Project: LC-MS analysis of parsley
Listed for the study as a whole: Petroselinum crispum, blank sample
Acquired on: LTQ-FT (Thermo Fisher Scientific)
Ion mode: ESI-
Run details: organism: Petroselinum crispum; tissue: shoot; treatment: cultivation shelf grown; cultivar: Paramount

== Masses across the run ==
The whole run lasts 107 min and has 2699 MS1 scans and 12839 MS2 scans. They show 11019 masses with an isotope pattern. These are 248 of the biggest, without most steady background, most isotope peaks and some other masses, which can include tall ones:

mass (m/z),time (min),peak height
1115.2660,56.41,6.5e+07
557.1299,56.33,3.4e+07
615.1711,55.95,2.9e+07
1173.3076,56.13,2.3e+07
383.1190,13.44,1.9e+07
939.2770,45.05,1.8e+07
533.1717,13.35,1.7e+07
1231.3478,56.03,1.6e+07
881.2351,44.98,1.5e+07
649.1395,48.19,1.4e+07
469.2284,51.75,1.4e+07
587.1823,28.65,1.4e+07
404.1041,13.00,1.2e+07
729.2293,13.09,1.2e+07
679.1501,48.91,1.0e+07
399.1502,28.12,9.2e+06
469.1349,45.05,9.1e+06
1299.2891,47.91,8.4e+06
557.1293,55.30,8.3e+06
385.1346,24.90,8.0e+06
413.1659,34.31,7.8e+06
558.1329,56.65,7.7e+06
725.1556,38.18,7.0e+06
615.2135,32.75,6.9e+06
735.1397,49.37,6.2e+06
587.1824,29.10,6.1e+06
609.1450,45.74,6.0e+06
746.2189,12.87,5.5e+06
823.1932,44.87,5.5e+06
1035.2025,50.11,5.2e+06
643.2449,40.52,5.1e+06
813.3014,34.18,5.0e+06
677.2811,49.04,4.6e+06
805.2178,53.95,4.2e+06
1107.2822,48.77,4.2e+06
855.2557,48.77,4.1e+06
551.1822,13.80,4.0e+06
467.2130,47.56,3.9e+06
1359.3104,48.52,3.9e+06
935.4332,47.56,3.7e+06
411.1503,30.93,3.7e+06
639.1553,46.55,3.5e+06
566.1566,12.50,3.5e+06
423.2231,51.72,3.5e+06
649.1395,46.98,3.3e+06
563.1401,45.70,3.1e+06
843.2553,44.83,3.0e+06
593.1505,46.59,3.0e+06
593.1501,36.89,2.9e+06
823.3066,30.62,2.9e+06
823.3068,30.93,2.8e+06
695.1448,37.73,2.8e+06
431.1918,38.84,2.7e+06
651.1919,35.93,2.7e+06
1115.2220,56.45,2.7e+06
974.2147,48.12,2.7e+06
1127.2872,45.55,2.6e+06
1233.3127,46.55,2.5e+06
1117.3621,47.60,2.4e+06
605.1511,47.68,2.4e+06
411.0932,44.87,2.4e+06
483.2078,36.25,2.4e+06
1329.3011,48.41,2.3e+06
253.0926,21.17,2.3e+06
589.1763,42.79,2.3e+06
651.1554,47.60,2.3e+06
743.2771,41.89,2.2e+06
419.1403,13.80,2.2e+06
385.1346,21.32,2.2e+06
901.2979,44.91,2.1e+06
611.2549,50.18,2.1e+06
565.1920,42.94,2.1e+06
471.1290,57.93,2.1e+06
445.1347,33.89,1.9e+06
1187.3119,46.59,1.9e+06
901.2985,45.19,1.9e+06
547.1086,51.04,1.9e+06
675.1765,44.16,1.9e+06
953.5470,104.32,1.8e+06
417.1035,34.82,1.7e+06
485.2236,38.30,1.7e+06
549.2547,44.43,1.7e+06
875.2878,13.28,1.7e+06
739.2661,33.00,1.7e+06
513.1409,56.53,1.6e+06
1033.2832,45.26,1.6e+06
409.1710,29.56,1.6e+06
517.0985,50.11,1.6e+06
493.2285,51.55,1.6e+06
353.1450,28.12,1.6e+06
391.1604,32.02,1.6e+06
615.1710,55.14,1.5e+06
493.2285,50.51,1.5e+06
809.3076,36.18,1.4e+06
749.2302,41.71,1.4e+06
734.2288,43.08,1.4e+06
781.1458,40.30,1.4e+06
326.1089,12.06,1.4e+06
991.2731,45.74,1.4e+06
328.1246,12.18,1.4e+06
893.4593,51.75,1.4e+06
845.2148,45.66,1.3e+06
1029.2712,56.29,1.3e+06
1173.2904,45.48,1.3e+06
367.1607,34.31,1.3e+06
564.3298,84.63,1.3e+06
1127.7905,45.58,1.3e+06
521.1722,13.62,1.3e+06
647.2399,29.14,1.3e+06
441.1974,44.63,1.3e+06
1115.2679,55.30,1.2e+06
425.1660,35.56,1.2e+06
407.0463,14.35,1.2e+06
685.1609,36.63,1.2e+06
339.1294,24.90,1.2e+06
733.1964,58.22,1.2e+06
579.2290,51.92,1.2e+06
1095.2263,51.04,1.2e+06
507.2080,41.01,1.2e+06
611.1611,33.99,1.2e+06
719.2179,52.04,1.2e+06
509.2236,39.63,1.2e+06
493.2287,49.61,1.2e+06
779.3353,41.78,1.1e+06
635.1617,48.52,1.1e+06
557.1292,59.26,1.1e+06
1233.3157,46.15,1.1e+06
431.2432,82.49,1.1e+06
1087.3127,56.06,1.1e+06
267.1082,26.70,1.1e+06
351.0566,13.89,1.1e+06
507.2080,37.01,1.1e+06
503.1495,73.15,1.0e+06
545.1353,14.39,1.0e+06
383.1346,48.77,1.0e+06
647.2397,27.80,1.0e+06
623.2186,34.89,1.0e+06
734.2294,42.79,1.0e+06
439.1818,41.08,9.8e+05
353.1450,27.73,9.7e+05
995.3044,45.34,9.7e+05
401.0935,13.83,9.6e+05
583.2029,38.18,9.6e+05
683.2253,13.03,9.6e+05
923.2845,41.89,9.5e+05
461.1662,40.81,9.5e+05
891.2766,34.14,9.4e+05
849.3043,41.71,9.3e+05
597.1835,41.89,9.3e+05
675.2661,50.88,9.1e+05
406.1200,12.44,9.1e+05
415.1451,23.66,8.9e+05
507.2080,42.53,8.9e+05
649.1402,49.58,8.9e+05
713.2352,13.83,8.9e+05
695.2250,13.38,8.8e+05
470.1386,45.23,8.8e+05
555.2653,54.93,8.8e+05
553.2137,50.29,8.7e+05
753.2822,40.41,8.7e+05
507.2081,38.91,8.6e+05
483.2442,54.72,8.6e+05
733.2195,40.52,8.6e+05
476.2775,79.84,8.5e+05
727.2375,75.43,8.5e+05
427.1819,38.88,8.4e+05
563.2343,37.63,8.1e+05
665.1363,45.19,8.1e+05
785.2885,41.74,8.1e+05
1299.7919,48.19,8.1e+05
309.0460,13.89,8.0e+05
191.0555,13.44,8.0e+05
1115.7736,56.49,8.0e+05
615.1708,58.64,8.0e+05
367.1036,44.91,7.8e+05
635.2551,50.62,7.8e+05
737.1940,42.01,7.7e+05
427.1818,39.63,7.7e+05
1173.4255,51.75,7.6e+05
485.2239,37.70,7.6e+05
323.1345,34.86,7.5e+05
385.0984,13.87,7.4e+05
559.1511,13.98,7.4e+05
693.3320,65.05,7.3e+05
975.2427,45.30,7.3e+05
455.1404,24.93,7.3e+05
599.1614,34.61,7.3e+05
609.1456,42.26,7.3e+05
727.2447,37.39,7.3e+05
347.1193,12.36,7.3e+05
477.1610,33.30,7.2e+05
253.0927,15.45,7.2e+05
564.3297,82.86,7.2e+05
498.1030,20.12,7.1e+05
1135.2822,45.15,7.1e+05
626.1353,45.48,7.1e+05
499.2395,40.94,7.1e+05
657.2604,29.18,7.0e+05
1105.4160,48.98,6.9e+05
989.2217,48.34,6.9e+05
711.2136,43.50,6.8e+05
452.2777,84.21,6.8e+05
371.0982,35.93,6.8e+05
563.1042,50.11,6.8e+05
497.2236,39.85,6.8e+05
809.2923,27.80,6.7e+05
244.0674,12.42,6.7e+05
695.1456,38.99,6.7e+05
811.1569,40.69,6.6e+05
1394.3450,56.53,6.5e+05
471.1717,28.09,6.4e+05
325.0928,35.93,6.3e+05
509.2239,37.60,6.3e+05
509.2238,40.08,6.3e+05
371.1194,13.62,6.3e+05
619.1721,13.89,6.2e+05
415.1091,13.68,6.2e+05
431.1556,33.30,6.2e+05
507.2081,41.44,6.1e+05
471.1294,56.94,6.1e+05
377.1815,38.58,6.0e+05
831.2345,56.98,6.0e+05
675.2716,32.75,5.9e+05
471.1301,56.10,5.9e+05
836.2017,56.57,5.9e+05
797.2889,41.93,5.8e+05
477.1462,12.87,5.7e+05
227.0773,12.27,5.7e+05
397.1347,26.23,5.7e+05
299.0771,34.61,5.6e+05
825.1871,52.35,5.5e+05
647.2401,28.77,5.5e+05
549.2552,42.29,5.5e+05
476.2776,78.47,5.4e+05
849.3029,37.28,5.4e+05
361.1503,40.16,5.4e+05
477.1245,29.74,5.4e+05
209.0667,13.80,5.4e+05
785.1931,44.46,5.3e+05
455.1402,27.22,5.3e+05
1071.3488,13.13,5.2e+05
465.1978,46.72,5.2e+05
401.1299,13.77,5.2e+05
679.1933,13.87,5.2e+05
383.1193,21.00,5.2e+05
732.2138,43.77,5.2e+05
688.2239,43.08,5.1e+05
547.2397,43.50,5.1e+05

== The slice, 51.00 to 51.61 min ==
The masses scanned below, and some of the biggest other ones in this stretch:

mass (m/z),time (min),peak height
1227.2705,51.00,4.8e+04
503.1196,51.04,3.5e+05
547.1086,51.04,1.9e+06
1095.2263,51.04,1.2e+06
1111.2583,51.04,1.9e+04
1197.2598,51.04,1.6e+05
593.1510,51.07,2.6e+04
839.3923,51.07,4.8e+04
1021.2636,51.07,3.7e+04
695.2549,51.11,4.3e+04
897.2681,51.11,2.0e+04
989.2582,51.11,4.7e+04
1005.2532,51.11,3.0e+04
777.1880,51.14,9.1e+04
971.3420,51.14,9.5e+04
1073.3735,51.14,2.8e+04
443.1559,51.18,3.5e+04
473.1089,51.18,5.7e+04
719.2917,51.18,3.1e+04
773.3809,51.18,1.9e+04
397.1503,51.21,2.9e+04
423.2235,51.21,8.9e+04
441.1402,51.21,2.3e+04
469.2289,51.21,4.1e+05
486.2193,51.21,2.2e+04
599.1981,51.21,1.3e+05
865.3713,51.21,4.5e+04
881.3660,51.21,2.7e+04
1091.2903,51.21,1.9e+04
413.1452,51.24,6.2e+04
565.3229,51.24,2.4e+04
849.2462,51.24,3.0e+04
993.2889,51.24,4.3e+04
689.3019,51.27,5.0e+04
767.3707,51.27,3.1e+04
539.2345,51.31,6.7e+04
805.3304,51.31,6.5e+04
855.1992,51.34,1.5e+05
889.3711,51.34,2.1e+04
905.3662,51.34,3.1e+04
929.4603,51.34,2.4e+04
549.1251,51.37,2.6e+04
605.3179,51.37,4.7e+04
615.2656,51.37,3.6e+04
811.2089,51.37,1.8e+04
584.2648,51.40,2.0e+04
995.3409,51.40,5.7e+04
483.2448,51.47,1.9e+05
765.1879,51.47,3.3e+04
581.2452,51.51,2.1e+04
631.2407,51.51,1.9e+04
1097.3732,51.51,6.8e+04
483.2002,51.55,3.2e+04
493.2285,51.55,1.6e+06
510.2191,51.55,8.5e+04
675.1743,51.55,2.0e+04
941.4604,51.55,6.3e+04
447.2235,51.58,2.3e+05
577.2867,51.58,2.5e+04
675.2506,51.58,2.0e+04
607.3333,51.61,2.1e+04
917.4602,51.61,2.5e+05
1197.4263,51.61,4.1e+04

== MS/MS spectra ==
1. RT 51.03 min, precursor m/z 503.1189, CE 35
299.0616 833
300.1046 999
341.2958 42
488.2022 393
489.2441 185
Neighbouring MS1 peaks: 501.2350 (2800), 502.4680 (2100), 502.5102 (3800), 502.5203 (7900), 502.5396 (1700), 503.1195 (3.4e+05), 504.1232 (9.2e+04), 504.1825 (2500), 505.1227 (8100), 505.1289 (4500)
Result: Best ion formula, uncertain: C24H23O12-. A better scan would help confirm this.

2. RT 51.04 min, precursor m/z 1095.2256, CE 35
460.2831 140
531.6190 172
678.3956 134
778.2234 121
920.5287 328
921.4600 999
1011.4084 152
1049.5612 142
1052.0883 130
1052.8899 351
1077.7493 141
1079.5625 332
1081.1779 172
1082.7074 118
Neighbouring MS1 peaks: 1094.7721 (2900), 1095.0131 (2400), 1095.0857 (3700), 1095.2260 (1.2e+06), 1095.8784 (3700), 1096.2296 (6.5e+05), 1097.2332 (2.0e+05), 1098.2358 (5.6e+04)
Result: Best ion formula, uncertain: C50H47O28-. Much of the strong signal is not assigned to this ion.

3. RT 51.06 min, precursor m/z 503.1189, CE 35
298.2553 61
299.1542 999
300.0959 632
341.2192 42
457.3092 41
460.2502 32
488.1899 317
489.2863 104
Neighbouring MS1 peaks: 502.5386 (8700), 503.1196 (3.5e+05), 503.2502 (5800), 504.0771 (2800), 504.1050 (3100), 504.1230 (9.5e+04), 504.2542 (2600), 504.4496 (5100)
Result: Best ion formula, uncertain: C24H23O12-. A better scan would help confirm this. Much of the strong signal is not assigned to this ion.

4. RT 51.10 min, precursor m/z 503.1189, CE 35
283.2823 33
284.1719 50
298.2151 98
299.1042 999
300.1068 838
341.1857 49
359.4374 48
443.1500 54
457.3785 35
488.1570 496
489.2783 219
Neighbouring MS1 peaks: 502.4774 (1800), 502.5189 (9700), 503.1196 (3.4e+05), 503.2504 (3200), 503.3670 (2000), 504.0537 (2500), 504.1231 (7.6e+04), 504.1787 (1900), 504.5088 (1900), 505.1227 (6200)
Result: Best ion formula, uncertain: C24H23O12-. A better scan would help confirm this. Much of the strong signal is not assigned to this ion.

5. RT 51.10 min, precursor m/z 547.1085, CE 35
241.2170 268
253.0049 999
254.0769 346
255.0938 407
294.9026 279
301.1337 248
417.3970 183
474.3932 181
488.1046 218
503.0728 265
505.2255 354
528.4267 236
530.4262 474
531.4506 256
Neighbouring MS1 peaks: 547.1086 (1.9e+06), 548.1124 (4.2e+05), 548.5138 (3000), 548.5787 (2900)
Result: The ion is C25H23O14-. A better scan would help confirm this. Much of the strong signal is not assigned to this ion.

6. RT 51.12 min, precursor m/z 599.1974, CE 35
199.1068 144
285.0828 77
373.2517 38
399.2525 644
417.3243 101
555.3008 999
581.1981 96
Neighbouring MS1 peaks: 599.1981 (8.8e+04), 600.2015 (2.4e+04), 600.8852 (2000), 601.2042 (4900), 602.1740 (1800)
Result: Best ion formula, uncertain: C27H35O15-. A better scan would help confirm this. Much of the strong signal is not assigned to this ion.

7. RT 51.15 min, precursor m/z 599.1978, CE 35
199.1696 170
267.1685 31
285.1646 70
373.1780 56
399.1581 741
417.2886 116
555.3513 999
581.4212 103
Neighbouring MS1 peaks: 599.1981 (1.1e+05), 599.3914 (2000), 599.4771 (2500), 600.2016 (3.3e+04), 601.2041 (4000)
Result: Best ion formula, uncertain: C27H35O15-. A better scan would help confirm this. Much of the strong signal is not assigned to this ion.

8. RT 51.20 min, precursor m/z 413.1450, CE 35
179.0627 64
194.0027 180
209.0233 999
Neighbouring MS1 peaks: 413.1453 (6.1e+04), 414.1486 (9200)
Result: The ion is C19H25O10-. A better scan would help confirm this.

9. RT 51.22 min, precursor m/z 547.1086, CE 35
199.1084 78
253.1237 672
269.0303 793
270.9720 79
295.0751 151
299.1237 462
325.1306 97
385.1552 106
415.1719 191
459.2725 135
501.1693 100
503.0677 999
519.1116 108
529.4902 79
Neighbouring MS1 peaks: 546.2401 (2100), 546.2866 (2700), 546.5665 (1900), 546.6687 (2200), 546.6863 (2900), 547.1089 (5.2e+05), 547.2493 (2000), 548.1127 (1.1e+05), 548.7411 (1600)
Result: The ion is C25H23O14-. A better scan would help confirm this. Much of the strong signal is not assigned to this ion.

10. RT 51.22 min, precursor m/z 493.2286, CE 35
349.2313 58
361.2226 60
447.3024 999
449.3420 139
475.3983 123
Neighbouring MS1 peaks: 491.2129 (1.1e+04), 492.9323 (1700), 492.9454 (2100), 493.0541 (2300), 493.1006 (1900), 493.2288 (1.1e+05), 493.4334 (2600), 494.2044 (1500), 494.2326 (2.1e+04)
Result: Best ion formula, uncertain: C22H37O12-. A better scan would help confirm this. Much of the strong signal is not assigned to this ion.

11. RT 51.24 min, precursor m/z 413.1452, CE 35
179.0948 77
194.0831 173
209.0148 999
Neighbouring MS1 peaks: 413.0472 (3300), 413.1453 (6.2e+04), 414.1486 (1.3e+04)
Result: The ion is C19H25O10-. A better scan would help confirm this. Much of the strong signal is not assigned to this ion.

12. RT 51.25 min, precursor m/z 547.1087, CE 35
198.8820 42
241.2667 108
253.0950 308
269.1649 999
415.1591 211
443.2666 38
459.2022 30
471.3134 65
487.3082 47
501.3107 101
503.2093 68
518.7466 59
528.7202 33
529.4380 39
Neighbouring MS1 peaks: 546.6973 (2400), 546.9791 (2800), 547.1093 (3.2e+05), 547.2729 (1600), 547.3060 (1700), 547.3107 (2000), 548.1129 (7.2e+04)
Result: The ion is C25H23O14-. A better scan would help confirm this. Much of the strong signal is not assigned to this ion.

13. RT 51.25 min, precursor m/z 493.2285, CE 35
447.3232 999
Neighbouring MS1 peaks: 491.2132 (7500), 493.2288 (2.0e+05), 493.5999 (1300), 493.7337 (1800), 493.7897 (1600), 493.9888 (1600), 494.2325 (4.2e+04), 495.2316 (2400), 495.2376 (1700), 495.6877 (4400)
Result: Best ion formula, uncertain: C22H37O12-. A better scan would help confirm this. Much of the strong signal is not assigned to this ion.

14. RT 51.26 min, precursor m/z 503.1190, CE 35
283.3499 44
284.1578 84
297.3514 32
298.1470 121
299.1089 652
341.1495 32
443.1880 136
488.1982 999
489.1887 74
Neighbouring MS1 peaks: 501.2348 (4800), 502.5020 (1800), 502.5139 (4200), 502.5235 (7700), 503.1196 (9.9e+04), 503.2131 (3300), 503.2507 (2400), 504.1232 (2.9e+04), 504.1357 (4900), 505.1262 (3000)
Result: The ion is C24H23O12-. A better scan would help confirm this. Much of the strong signal is not assigned to this ion.

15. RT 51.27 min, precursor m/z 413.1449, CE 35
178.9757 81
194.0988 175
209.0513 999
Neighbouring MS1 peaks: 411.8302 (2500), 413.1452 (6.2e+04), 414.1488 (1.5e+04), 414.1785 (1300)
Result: The ion is C19H25O10-. A better scan would help confirm this.

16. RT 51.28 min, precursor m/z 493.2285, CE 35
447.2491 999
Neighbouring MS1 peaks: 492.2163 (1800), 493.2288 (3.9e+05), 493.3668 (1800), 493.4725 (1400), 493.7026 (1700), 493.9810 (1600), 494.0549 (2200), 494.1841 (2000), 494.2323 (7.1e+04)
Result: Best ion formula, uncertain: C22H37O12-. A better scan would help confirm this. Much of the strong signal is not assigned to this ion.

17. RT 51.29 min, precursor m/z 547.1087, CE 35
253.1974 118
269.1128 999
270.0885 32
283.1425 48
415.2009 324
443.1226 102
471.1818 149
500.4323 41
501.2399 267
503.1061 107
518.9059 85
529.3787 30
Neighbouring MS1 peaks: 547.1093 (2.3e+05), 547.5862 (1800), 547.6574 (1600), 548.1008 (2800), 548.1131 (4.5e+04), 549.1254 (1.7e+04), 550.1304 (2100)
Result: The ion is C25H23O14-. A better scan would help confirm this. Much of the strong signal is not assigned to this ion.

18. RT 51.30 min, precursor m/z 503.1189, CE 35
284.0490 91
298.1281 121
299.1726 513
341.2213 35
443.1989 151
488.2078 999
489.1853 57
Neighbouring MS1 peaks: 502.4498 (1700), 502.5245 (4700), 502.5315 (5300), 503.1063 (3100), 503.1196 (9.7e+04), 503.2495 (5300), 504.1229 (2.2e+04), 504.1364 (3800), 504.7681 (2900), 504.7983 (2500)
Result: The ion is C24H23O12-. A better scan would help confirm this. Much of the strong signal is not assigned to this ion.

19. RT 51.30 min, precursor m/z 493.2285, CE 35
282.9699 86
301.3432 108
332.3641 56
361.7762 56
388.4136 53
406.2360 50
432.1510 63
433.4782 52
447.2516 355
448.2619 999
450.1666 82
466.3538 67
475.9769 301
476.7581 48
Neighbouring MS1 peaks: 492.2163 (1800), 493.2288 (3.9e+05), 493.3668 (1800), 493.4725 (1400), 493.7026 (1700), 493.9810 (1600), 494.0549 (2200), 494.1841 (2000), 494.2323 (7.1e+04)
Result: Best ion formula, uncertain: C22H37O12-. A better scan would help confirm this. Much of the strong signal is not assigned to this ion.

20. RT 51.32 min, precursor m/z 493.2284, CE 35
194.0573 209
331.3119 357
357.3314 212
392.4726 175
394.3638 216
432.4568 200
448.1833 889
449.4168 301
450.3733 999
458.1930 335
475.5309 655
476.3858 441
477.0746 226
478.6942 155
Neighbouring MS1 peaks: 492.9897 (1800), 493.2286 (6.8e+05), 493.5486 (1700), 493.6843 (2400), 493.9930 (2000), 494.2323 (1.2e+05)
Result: Best ion formula, uncertain: C22H37O12-. A better scan would help confirm this. Much of the strong signal is not assigned to this ion.

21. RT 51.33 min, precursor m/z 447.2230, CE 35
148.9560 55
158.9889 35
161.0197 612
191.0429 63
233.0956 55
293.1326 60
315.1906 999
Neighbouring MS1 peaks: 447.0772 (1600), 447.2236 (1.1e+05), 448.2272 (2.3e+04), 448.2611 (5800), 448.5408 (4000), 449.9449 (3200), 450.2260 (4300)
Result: Appears at about the same time as scan 10, and the two masses fit one molecule, C21H36O10, as [M+HCOO]- there and [M-H]- here. That would make the ion C21H35O10-.

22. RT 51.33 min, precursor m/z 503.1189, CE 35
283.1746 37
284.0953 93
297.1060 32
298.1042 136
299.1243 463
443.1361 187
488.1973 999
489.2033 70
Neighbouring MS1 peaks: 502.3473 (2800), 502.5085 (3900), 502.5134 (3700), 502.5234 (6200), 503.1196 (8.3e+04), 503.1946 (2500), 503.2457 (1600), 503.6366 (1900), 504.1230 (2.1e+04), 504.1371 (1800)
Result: The ion is C24H23O12-. A better scan would help confirm this. Much of the strong signal is not assigned to this ion.

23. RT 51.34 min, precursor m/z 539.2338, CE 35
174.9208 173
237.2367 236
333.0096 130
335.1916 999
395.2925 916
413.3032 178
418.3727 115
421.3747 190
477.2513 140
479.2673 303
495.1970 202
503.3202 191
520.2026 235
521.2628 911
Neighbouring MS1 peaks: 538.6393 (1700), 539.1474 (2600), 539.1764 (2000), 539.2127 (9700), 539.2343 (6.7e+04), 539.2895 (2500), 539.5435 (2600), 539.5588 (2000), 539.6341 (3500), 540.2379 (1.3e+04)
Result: Best ion formula, uncertain: C23H39O14-. Another ion of the same compound would help confirm this. Much of the strong signal is not assigned to this ion.

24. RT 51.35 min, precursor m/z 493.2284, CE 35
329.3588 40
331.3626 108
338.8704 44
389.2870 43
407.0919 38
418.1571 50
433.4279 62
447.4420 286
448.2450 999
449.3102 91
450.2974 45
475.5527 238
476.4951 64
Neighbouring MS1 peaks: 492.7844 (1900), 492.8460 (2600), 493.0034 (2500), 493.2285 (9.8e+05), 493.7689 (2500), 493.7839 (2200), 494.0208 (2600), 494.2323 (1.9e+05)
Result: Best ion formula, uncertain: C22H37O12-. A better scan would help confirm this. Much of the strong signal is not assigned to this ion.

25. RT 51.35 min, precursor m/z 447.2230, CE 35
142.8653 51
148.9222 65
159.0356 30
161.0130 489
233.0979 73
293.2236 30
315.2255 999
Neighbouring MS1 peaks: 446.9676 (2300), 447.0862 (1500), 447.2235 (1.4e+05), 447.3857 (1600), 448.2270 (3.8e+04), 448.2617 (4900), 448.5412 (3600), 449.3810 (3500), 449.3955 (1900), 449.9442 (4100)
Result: Comes out with scan 10, and together they fit one molecule, C21H36O10, as [M+HCOO]- there and [M-H]- here. So this ion is probably C21H35O10-.

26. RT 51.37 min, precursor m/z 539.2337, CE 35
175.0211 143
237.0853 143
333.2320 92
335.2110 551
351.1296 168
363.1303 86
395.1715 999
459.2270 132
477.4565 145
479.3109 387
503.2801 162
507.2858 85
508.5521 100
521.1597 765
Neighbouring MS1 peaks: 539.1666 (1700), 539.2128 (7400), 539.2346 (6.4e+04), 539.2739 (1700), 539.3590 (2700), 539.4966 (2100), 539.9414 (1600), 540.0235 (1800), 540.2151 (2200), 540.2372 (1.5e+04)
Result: Best ion formula, uncertain: C23H39O14-. Another ion of the same compound would help confirm this.

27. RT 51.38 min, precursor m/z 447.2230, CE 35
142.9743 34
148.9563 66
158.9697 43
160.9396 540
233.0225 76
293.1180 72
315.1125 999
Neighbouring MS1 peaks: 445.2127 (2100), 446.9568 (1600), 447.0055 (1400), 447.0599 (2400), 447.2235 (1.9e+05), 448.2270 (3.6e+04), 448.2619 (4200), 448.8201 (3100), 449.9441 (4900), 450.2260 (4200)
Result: Comes out with scan 10, and the two masses fit one molecule, C21H36O10, as [M+HCOO]- there and [M-H]- here. The ion is then C21H35O10-.

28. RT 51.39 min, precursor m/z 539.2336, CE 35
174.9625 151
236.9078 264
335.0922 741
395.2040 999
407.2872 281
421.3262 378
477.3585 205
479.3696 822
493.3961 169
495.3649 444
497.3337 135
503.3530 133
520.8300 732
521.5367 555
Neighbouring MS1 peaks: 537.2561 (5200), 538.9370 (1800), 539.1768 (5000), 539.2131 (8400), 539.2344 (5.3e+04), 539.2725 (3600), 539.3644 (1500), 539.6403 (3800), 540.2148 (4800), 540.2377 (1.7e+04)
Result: Best ion formula, uncertain: C23H39O14-. Another ion of the same compound would help confirm this. Much of the strong signal is not assigned to this ion.

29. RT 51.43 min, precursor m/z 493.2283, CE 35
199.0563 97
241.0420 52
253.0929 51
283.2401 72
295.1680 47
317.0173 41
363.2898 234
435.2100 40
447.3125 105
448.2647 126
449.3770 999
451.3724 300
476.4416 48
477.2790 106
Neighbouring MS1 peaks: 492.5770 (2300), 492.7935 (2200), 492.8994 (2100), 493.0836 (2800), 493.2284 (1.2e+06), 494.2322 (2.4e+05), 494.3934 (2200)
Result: Best ion formula, uncertain: C22H37O12-. A better scan would help confirm this. Much of the strong signal is not assigned to this ion.

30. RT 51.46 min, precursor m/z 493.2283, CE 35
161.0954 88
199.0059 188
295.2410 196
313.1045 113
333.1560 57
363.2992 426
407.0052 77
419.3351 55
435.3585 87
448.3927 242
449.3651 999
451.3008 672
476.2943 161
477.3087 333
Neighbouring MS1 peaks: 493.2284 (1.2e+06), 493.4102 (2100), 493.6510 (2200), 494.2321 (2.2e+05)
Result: Best ion formula, uncertain: C22H37O12-. A better scan would help confirm this. Much of the strong signal is not assigned to this ion.

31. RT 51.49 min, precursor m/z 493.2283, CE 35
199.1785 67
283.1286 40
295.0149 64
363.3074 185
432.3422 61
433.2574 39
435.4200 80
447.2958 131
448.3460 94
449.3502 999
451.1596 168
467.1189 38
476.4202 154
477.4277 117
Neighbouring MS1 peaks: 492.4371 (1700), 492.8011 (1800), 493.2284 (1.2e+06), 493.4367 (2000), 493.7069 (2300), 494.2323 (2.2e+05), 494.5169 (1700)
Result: Best ion formula, uncertain: C22H37O12-. A better scan would help confirm this. Much of the strong signal is not assigned to this ion.

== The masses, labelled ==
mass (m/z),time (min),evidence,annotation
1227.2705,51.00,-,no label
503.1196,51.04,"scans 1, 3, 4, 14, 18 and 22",tentatively C24H23O12-
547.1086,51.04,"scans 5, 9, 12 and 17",probably C25H23O14- (the spectrum may be mixed)
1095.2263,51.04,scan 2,tentatively C50H47O28- (the spectrum may be mixed)
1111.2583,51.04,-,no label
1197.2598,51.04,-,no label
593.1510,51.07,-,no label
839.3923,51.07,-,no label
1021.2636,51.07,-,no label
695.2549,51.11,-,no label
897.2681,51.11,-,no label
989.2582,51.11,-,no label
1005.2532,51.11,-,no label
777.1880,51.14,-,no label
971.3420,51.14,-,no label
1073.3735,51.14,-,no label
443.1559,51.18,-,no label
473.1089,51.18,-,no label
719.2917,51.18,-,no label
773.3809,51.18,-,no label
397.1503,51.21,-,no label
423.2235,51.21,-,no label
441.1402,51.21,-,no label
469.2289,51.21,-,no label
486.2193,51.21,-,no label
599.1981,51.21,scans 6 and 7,tentatively C27H35O15- (the spectrum may be mixed)
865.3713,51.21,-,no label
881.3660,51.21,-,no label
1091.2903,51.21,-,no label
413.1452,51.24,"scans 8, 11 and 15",probably C19H25O10-
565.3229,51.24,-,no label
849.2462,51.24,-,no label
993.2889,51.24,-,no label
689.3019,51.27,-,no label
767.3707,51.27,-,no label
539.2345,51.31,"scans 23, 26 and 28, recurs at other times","tentatively C23H39O14- (the spectrum may be mixed) (perhaps background, or a peak's tail)"
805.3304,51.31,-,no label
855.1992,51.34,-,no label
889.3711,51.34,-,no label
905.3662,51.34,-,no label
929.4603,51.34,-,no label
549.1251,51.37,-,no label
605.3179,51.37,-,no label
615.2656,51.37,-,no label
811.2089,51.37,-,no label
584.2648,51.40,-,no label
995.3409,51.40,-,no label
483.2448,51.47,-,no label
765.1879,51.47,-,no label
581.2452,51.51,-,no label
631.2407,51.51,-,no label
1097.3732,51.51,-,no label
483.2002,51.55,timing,probably [M+Cl]- of the molecule that gives 493.2285 (tentatively C21H36O10)
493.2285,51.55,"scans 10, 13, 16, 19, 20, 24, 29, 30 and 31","tentatively C22H37O12- (the spectrum may be mixed), which with 447.2235, 483.2002 and 510.2191 fits [M+HCOO]- of C21H36O10"
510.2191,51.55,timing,probably [M+NO3]- of the molecule that gives 493.2285 (tentatively C21H36O10)
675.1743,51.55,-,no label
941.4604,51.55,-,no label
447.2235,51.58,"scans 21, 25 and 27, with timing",probably [M-H]- of the molecule that gives 493.2285 (tentatively C21H36O10)
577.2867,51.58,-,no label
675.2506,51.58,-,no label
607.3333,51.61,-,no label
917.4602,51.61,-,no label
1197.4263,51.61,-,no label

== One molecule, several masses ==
- At 51.55 min, 4 masses probably come from one molecule, C21H36O10: 493.2285 [M+HCOO]-, 447.2235 [M-H]-, 483.2002 [M+Cl]- and 510.2191 [M+NO3]-.